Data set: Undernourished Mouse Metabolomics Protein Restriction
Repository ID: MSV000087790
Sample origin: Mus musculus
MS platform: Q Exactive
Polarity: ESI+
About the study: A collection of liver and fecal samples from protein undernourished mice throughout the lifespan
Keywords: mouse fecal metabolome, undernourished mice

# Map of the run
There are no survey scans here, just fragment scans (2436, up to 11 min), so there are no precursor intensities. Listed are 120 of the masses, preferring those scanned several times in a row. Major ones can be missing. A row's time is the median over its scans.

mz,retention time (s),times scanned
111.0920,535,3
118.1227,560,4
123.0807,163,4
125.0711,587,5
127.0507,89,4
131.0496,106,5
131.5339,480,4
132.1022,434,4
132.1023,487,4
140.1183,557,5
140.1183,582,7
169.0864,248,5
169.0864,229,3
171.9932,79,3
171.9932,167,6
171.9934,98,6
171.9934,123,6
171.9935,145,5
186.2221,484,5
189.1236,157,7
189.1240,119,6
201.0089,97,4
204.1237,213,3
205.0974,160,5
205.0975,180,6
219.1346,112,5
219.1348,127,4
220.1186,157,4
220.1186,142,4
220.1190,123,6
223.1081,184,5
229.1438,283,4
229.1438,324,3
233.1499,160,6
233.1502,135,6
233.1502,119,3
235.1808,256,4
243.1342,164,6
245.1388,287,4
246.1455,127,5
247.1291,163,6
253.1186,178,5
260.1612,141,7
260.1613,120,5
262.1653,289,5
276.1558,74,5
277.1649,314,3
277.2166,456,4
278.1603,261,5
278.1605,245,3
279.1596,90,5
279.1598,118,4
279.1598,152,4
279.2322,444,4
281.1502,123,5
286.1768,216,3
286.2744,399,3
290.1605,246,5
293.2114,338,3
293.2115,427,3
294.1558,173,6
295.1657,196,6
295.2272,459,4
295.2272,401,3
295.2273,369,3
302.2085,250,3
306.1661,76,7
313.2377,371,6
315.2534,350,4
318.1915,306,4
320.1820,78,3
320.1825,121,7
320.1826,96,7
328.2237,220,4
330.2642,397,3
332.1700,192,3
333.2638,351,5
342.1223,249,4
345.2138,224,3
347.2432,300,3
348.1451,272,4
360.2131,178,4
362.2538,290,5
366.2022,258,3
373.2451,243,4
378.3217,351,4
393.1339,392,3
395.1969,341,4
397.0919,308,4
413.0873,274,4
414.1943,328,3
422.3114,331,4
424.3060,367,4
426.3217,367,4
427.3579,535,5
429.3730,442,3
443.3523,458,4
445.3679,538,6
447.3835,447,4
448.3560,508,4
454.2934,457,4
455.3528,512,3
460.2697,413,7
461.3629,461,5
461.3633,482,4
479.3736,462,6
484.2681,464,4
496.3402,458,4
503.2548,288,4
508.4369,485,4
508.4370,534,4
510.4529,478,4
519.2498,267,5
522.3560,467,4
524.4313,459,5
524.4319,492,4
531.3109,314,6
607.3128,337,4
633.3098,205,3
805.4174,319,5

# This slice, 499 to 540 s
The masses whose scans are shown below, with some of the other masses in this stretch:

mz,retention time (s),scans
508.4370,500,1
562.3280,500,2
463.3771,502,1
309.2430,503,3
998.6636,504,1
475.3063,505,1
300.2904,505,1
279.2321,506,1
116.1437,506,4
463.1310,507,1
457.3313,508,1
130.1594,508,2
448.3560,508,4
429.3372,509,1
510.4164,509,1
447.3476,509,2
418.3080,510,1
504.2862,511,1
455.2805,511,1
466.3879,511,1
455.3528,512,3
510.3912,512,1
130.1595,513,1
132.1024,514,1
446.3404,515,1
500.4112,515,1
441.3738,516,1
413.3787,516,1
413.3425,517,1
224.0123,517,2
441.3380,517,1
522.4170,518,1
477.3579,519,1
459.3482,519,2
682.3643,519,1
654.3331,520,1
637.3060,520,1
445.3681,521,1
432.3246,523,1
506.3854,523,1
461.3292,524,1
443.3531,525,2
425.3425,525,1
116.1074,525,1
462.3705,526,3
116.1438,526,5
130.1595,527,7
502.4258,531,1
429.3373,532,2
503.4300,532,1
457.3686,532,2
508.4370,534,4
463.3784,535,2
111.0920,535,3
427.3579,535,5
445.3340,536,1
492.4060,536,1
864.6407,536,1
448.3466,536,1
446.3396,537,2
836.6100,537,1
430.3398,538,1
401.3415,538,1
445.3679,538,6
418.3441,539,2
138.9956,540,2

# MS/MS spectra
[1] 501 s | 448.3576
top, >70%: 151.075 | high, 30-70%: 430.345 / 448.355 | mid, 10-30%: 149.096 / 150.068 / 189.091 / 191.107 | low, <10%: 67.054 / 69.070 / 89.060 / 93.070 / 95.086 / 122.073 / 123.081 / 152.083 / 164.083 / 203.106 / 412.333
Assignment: Low-mass fragments fit 149.096 C10H13O+, 123.081 C8H11O+, 95.086 C7H11+. No formula scored well. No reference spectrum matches.

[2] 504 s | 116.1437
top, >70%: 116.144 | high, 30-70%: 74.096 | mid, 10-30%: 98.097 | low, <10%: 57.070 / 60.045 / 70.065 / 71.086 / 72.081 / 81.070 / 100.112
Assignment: C7H18N+; most likely C7H17N as [M+H]+. No structure assigned. Likely class: Organonitrogen compounds.
Annotated peaks: 116.144: C7H18N+ precursor; 74.096: C4H12N+ (loss of C3H6); 72.081: C4H10N+ (loss of C3H8); 71.086: C5H11+ (loss of C2H7N)
Chance of each structure for C7H17N [M+H]+: N,N-diethylpropan-2-amine, CCN(CC)C(C)C 10%; CCCN(CC)CC 6%; something else 84%

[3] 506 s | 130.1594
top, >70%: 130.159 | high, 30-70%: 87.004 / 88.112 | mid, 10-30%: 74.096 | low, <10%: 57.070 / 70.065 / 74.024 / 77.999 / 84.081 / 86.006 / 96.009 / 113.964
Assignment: The ion is C8H20N+.

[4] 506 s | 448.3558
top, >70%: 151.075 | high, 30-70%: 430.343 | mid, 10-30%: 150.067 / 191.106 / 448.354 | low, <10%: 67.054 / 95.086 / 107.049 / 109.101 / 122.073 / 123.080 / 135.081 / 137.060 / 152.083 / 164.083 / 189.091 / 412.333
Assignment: Low-mass fragments fit 123.080 C8H11O+, 95.086 C7H11+. Candidate ion formulas, none certain: C24H51NO4P+ 0.40. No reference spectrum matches.

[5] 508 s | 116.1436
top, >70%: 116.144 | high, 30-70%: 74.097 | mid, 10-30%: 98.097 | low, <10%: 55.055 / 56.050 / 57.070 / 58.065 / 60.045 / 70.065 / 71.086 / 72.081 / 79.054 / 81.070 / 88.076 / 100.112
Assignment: C7H18N+; most likely C7H17N as [M+H]+. No structure assigned. Likely class: Organonitrogen compounds.
Annotated peaks: 116.144: C7H18N+ precursor; 100.112: C6H14N+ (loss of CH4); 74.097: C4H12N+ (loss of C3H6); 72.081: C4H10N+ (loss of C3H8)
Chance of each structure for C7H17N [M+H]+: N,N-diethylpropan-2-amine, CCN(CC)C(C)C 10%; CCCN(CC)CC 6%; something else 84%

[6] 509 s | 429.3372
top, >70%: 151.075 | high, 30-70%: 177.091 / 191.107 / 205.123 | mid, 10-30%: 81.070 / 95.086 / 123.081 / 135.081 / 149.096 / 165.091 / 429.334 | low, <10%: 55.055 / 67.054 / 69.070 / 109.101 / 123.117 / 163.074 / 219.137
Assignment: The ion is C28H45O3+. Likely class: Prenol lipids.
Annotated peaks: 429.334: C28H45O3+ precursor; 219.137: C14H19O2+; 205.123: C13H17O2+; 191.107: C12H15O2+; 177.091: C11H13O2+; 165.091: C10H13O2+; 151.075: C9H11O2+; 149.096: C10H13O+; 135.081: C9H11O+; 123.117: C9H15+; 123.081: C8H11O+; 109.101: C8H13+; 95.086: C7H11+; 81.070: C6H9+; 69.070: C5H9+; 67.054: C5H7+; 55.055: C4H7+

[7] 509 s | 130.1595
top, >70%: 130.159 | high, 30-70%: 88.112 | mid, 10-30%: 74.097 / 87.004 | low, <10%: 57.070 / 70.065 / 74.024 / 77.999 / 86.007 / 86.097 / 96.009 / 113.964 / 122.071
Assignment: The ion is C8H20N+. Likely class: Organonitrogen compounds.
Annotated peaks: 130.159: C8H20N+ precursor; 88.112: C5H14N+ (loss of C3H6); 74.097: C4H12N+ (loss of C4H8); 57.070: C4H9+ (loss of C4H11N)

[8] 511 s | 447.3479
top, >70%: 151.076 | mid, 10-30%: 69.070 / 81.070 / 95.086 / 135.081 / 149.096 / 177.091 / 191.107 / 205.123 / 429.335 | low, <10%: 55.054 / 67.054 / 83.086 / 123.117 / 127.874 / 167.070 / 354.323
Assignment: The ion is C28H47O4+. Likely class: Prenol lipids.
Annotated peaks: 429.335: C28H45O3+ (loss of H2O); 191.107: C12H15O2+; 177.091: C11H13O2+; 167.070: C9H11O3+; 151.076: C9H11O2+; 149.096: C10H13O+; 135.081: C9H11O+; 123.117: C9H15+; 95.086: C7H11+; 83.086: C6H11+; 81.070: C6H9+; 69.070: C5H9+; 67.054: C5H7+; 55.054: C4H7+

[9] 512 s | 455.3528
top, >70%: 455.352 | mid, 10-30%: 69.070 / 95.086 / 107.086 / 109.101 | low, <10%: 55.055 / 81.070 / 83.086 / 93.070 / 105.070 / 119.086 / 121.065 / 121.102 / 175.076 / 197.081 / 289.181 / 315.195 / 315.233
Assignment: The ion is C30H47O3+.
Annotated peaks: 455.352: C30H47O3+ precursor; 315.233: C21H31O2+; 315.195: C20H27O3+; 175.076: C11H11O2+; 121.102: C9H13+; 121.065: C8H9O+; 119.086: C9H11+; 109.101: C8H13+; 107.086: C8H11+; 105.070: C8H9+; 95.086: C7H11+; 93.070: C7H9+; 83.086: C6H11+; 81.070: C6H9+; 69.070: C5H9+; 55.055: C4H7+

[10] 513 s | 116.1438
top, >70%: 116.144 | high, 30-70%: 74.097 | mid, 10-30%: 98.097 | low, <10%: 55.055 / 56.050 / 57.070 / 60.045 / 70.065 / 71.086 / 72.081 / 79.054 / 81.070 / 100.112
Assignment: C7H18N+; most likely C7H17N as [M+H]+. No structure assigned. Likely class: Organonitrogen compounds.
Annotated peaks: 116.144: C7H18N+ precursor; 74.097: C4H12N+ (loss of C3H6); 72.081: C4H10N+ (loss of C3H8); 71.086: C5H11+ (loss of C2H7N)
Chance of each structure for C7H17N [M+H]+: N,N-diethylpropan-2-amine, CCN(CC)C(C)C 10%; CCCN(CC)CC 6%; something else 84%

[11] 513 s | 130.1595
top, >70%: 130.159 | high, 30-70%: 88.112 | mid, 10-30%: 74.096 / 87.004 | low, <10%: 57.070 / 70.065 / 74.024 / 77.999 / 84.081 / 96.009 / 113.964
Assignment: The ion is C8H20N+. Likely class: Organonitrogen compounds.
Annotated peaks: 130.159: C8H20N+ precursor; 88.112: C5H14N+ (loss of C3H6); 74.096: C4H12N+ (loss of C4H8); 57.070: C4H9+ (loss of C4H11N)

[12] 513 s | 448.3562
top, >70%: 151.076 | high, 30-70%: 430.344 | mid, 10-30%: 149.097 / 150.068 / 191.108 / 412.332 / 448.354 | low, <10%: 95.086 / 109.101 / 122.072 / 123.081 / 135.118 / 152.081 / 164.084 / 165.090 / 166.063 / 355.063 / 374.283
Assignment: Neutral losses: H2O to 430.344. Low-mass fragments fit 151.076 C9H11O2+, 149.097 C10H13O+, 123.081 C8H11O+, 95.086 C7H11+. Candidate ion formulas, none certain: C24H51NO4P+ 0.29. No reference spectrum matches.

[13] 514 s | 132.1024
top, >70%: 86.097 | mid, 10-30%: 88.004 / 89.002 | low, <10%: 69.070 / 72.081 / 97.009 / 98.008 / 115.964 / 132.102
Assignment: C6H14NO2+; most likely C6H13NO2 as [M+H]+. No structure assigned. Likely class: Carboxylic acids and derivatives.
Annotated peaks: 132.102: C6H14NO2+ precursor; 86.097: C5H12N+ (loss of CH2O2); 69.070: C5H9+ (loss of CH5NO2)
Chance of each structure for C6H13NO2 [M+H]+: Leucine, CC(C)CC(N)C(=O)O 13%; Isoleucine, CCC(C)C(N)C(=O)O 6%; Norleucine, CCCCC(N)C(=O)O 4%; something else 77%

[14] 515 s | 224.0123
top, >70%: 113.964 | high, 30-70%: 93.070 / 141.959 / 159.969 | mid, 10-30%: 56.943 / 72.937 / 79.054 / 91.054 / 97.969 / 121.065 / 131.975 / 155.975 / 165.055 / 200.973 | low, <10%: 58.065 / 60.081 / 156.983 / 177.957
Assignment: Reads as inorganic or metal-containing ion.

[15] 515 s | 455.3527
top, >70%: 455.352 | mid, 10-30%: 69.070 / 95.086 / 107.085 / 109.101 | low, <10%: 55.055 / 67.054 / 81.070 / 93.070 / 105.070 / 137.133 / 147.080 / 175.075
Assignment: The ion is C30H47O3+.
Annotated peaks: 455.352: C30H47O3+ precursor; 175.075: C11H11O2+; 147.080: C10H11O+; 137.133: C10H17+; 109.101: C8H13+; 107.085: C8H11+; 105.070: C8H9+; 95.086: C7H11+; 93.070: C7H9+; 81.070: C6H9+; 69.070: C5H9+; 67.054: C5H7+; 55.055: C4H7+

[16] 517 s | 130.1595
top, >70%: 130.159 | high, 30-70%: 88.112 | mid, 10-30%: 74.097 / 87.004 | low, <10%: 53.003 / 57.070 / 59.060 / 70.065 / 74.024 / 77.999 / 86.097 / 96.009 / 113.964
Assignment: The ion is C8H20N+. Likely class: Organonitrogen compounds.
Annotated peaks: 130.159: C8H20N+ precursor; 88.112: C5H14N+ (loss of C3H6); 74.097: C4H12N+ (loss of C4H8); 57.070: C4H9+ (loss of C4H11N)

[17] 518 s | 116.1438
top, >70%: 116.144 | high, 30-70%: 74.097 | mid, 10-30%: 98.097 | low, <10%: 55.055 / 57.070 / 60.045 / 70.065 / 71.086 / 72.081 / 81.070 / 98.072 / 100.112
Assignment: C7H18N+; most likely C7H17N as [M+H]+. No structure assigned. Likely class: Organonitrogen compounds.
Annotated peaks: 116.144: C7H18N+ precursor; 100.112: C6H14N+ (loss of CH4); 74.097: C4H12N+ (loss of C3H6); 72.081: C4H10N+ (loss of C3H8); 71.086: C5H11+ (loss of C2H7N)
Chance of each structure for C7H17N [M+H]+: N,N-diethylpropan-2-amine, CCN(CC)C(C)C 10%; CCCN(CC)CC 6%; something else 84%

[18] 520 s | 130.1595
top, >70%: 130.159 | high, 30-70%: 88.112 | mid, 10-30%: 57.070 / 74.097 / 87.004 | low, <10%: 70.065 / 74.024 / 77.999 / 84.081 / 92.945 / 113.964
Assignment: The ion is C8H20N+.
Annotated peaks: 130.159: C8H20N+ precursor; 88.112: C5H14N+ (loss of C3H6); 74.097: C4H12N+ (loss of C4H8); 57.070: C4H9+ (loss of C4H11N)

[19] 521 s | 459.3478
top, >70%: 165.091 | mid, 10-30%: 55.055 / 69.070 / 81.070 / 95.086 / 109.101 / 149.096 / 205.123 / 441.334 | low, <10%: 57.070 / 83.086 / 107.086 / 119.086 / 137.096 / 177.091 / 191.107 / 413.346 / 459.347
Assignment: The ion is C29H47O4+. Likely class: Prenol lipids.
Annotated peaks: 459.347: C29H47O4+ precursor; 205.123: C13H17O2+; 191.107: C12H15O2+; 177.091: C11H13O2+; 165.091: C10H13O2+; 149.096: C10H13O+; 137.096: C9H13O+; 119.086: C9H11+; 109.101: C8H13+; 107.086: C8H11+; 95.086: C7H11+; 83.086: C6H11+; 81.070: C6H9+; 69.070: C5H9+; 57.070: C4H9+; 55.055: C4H7+

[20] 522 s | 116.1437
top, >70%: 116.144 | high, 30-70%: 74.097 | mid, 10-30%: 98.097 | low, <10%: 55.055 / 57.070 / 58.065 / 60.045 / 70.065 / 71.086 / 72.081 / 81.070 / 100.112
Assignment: C7H18N+; most likely C7H17N as [M+H]+. No structure assigned. Likely class: Organonitrogen compounds.
Annotated peaks: 116.144: C7H18N+ precursor; 100.112: C6H14N+ (loss of CH4); 74.097: C4H12N+ (loss of C3H6); 72.081: C4H10N+ (loss of C3H8); 71.086: C5H11+ (loss of C2H7N)
Chance of each structure for C7H17N [M+H]+: N,N-diethylpropan-2-amine, CCN(CC)C(C)C 10%; CCCN(CC)CC 6%; something else 84%

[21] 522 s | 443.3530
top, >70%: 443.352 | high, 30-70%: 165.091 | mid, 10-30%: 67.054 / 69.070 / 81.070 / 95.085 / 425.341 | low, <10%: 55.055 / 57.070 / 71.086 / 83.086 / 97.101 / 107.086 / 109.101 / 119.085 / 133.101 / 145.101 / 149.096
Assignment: The ion is C29H47O3+. Likely class: Prenol lipids.
Annotated peaks: 443.352: C29H47O3+ precursor; 425.341: C29H45O2+ (loss of H2O); 165.091: C10H13O2+; 149.096: C10H13O+; 145.101: C11H13+; 133.101: C10H13+; 119.085: C9H11+; 109.101: C8H13+; 107.086: C8H11+; 97.101: C7H13+; 95.085: C7H11+; 83.086: C6H11+; 81.070: C6H9+; 71.086: C5H11+; 69.070: C5H9+; 67.054: C5H7+; 57.070: C4H9+; 55.055: C4H7+

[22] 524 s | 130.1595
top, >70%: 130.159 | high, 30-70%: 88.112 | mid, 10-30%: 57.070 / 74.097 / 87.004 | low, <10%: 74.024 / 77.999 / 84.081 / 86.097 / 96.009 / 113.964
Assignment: The ion is C8H20N+. Likely class: Organonitrogen compounds.
Annotated peaks: 130.159: C8H20N+ precursor; 88.112: C5H14N+ (loss of C3H6); 86.097: C5H12N+ (loss of C3H8); 74.097: C4H12N+ (loss of C4H8); 57.070: C4H9+ (loss of C4H11N)

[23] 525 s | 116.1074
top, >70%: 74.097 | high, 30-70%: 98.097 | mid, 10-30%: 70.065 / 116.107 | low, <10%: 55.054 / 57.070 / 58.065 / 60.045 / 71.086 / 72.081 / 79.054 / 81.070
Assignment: The ion is C6H14NO+.
Annotated peaks: 116.107: C6H14NO+ precursor; 98.097: C6H12N+ (loss of H2O); 81.070: C6H9+ (loss of H2O + NH3); 74.097: C4H12N+ (loss of C2H2O); 72.081: C4H10N+ (loss of C2H4O); 70.065: C4H8N+ (loss of C2H6O); 57.070: C4H9+ (loss of C2H5NO)

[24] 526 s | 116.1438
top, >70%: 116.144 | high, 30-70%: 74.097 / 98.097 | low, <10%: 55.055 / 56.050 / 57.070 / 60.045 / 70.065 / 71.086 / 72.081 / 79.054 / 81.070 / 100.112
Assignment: C7H18N+; most likely C7H17N as [M+H]+. No structure assigned. Likely class: Organonitrogen compounds.
Annotated peaks: 116.144: C7H18N+ precursor; 100.112: C6H14N+ (loss of CH4); 74.097: C4H12N+ (loss of C3H6); 72.081: C4H10N+ (loss of C3H8); 71.086: C5H11+ (loss of C2H7N)
Chance of each structure for C7H17N [M+H]+: N,N-diethylpropan-2-amine, CCN(CC)C(C)C 10%; CCCN(CC)CC 6%; something else 84%

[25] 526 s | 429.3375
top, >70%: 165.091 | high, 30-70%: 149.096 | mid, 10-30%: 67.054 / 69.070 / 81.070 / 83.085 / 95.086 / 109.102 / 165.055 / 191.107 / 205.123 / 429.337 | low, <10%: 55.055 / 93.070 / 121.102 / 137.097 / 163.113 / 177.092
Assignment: The ion is C28H45O3+.
Annotated peaks: 429.337: C28H45O3+ precursor; 205.123: C13H17O2+; 191.107: C12H15O2+; 177.092: C11H13O2+; 165.091: C10H13O2+; 165.055: C9H9O3+; 163.113: C11H15O+; 149.096: C10H13O+; 137.097: C9H13O+; 121.102: C9H13+; 109.102: C8H13+; 95.086: C7H11+; 93.070: C7H9+; 83.085: C6H11+; 81.070: C6H9+; 69.070: C5H9+; 67.054: C5H7+; 55.055: C4H7+

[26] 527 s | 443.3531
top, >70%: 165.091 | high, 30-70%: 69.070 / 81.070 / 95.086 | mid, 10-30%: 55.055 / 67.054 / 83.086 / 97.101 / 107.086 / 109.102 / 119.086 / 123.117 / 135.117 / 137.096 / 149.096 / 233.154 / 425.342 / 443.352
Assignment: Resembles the [M+H]+ spectrum of ergocalciferol (C=C1CCC(O)CC1=CC=C1CCCC2(C)C1CCC2C(C)C=CC(C)C(C)C, m/z 397.3465); the precursor differs by +CH2O2. So [M+H]+ of C29H46O3. The link is tentative.
Annotated peaks: 443.352: C29H47O3+ precursor; 425.342: C29H45O2+ (loss of H2O); 233.154: C15H21O2+; 165.091: C10H13O2+; 135.117: C10H15+; 123.117: C9H15+; 119.086: C9H11+; 109.102: C8H13+; 107.086: C8H11+; 97.101: C7H13+; 95.086: C7H11+; 83.086: C6H11+; 81.070: C6H9+; 69.070: C5H9+; 67.054: C5H7+; 55.055: C4H7+

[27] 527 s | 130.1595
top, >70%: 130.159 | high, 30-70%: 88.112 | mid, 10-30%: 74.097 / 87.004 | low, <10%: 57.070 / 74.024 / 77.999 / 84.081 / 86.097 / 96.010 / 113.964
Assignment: The ion is C8H20N+. Likely class: Organonitrogen compounds.
Annotated peaks: 130.159: C8H20N+ precursor; 88.112: C5H14N+ (loss of C3H6); 86.097: C5H12N+ (loss of C3H8); 74.097: C4H12N+ (loss of C4H8); 57.070: C4H9+ (loss of C4H11N)

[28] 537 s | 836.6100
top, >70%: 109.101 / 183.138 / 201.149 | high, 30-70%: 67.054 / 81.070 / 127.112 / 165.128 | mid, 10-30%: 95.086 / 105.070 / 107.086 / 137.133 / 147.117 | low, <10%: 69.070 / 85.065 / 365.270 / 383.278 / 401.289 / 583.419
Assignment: C44H86NO13+; most likely C44H82O13 as [M+NH4]+. No structure assigned.
Annotated peaks: 401.289: C22H41O6+; 383.278: C22H39O5+; 365.270: C22H37O4+; 201.149: C11H21O3+; 183.138: C11H19O2+; 165.128: C11H17O+; 147.117: C11H15+; 137.133: C10H17+; 127.112: C8H15O+; 109.101: C8H13+; 107.086: C8H11+; 105.070: C8H9+; 95.086: C7H11+; 85.065: C5H9O+; 81.070: C6H9+; 69.070: C5H9+; 67.054: C5H7+

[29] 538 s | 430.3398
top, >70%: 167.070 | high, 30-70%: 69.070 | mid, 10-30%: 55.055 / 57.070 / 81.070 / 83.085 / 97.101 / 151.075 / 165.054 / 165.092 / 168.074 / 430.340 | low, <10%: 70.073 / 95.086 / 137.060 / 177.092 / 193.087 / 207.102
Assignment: The ion is C28H45O3+. The selected precursor is its M+1 isotope peak.

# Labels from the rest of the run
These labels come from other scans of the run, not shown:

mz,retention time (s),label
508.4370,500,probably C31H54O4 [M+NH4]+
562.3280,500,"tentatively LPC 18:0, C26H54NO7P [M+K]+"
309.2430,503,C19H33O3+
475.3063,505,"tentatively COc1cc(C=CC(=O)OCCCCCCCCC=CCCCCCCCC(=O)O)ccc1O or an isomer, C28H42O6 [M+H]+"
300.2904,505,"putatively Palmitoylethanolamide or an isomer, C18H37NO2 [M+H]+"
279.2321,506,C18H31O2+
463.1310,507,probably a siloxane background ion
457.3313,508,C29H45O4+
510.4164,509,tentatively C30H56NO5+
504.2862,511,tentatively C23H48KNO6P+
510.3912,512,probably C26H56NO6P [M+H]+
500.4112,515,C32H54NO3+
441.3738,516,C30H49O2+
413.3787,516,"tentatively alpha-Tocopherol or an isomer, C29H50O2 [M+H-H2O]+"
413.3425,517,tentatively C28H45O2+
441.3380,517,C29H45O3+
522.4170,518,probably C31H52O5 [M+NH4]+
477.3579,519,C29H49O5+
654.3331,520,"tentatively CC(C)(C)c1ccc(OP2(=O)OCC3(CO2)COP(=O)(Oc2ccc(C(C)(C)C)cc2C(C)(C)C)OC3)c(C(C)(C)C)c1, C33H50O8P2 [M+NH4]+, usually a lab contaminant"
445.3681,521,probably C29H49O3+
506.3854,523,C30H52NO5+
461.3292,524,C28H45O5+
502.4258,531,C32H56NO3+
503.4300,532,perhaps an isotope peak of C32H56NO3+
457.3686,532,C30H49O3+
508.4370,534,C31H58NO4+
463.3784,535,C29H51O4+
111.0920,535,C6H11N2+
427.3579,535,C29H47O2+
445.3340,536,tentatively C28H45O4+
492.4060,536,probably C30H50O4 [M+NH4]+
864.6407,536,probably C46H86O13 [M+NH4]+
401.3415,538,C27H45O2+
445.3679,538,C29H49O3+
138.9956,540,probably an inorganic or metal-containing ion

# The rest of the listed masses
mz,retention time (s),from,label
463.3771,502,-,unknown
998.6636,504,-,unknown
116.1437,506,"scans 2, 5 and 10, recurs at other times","probably C7H17N [M+H]+ (perhaps background, or a peak's tail)"
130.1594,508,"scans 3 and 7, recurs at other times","probably C8H20N+ (perhaps background, or a peak's tail)"
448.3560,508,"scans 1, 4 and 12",unknown
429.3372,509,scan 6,C28H45O3+
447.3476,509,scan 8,C28H47O4+
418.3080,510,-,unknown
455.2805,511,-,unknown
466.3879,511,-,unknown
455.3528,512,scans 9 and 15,C30H47O3+
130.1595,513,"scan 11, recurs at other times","C8H20N+ (perhaps background, or a peak's tail)"
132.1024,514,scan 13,probably C6H13NO2 [M+H]+
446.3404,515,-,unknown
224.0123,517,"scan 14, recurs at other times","probably an inorganic or metal-containing ion (perhaps background, or a peak's tail)"
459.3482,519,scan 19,C29H47O4+
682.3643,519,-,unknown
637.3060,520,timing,"probably [M+H]+ of the molecule that gives 654.3331 (C33H50O8P2), usually a lab contaminant"
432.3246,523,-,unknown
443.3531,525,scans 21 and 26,probably C29H46O3 [M+H]+
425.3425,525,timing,probably [M+H-H2O]+ of the molecule that gives 443.3531 (C29H46O3)
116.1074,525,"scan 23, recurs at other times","C6H14NO+ (perhaps background, or a peak's tail)"
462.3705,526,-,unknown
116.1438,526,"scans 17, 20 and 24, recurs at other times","probably C7H17N [M+H]+ (perhaps background, or a peak's tail)"
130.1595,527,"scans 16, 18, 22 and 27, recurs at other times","C8H20N+ (perhaps background, or a peak's tail)"
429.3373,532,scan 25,C28H45O3+
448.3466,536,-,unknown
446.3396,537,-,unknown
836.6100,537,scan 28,probably C44H82O13 [M+NH4]+
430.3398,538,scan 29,perhaps an isotope peak of C28H45O3+
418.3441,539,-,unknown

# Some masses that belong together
- At 520 s, 2 masses probably come from one molecule, tentatively CC(C)(C)c1ccc(OP2(=O)OCC3(CO2)COP(=O)(Oc2ccc(C(C)(C)C)cc2C(C)(C)C)OC3)c(C(C)(C)C)c1 (C33H50O8P2), usually a lab contaminant: 654.3331 [M+NH4]+ and 637.3060 [M+H]+.
- At 525 s, 2 masses probably come from one molecule, C29H46O3: 443.3531 [M+H]+ and 425.3425 [M+H-H2O]+.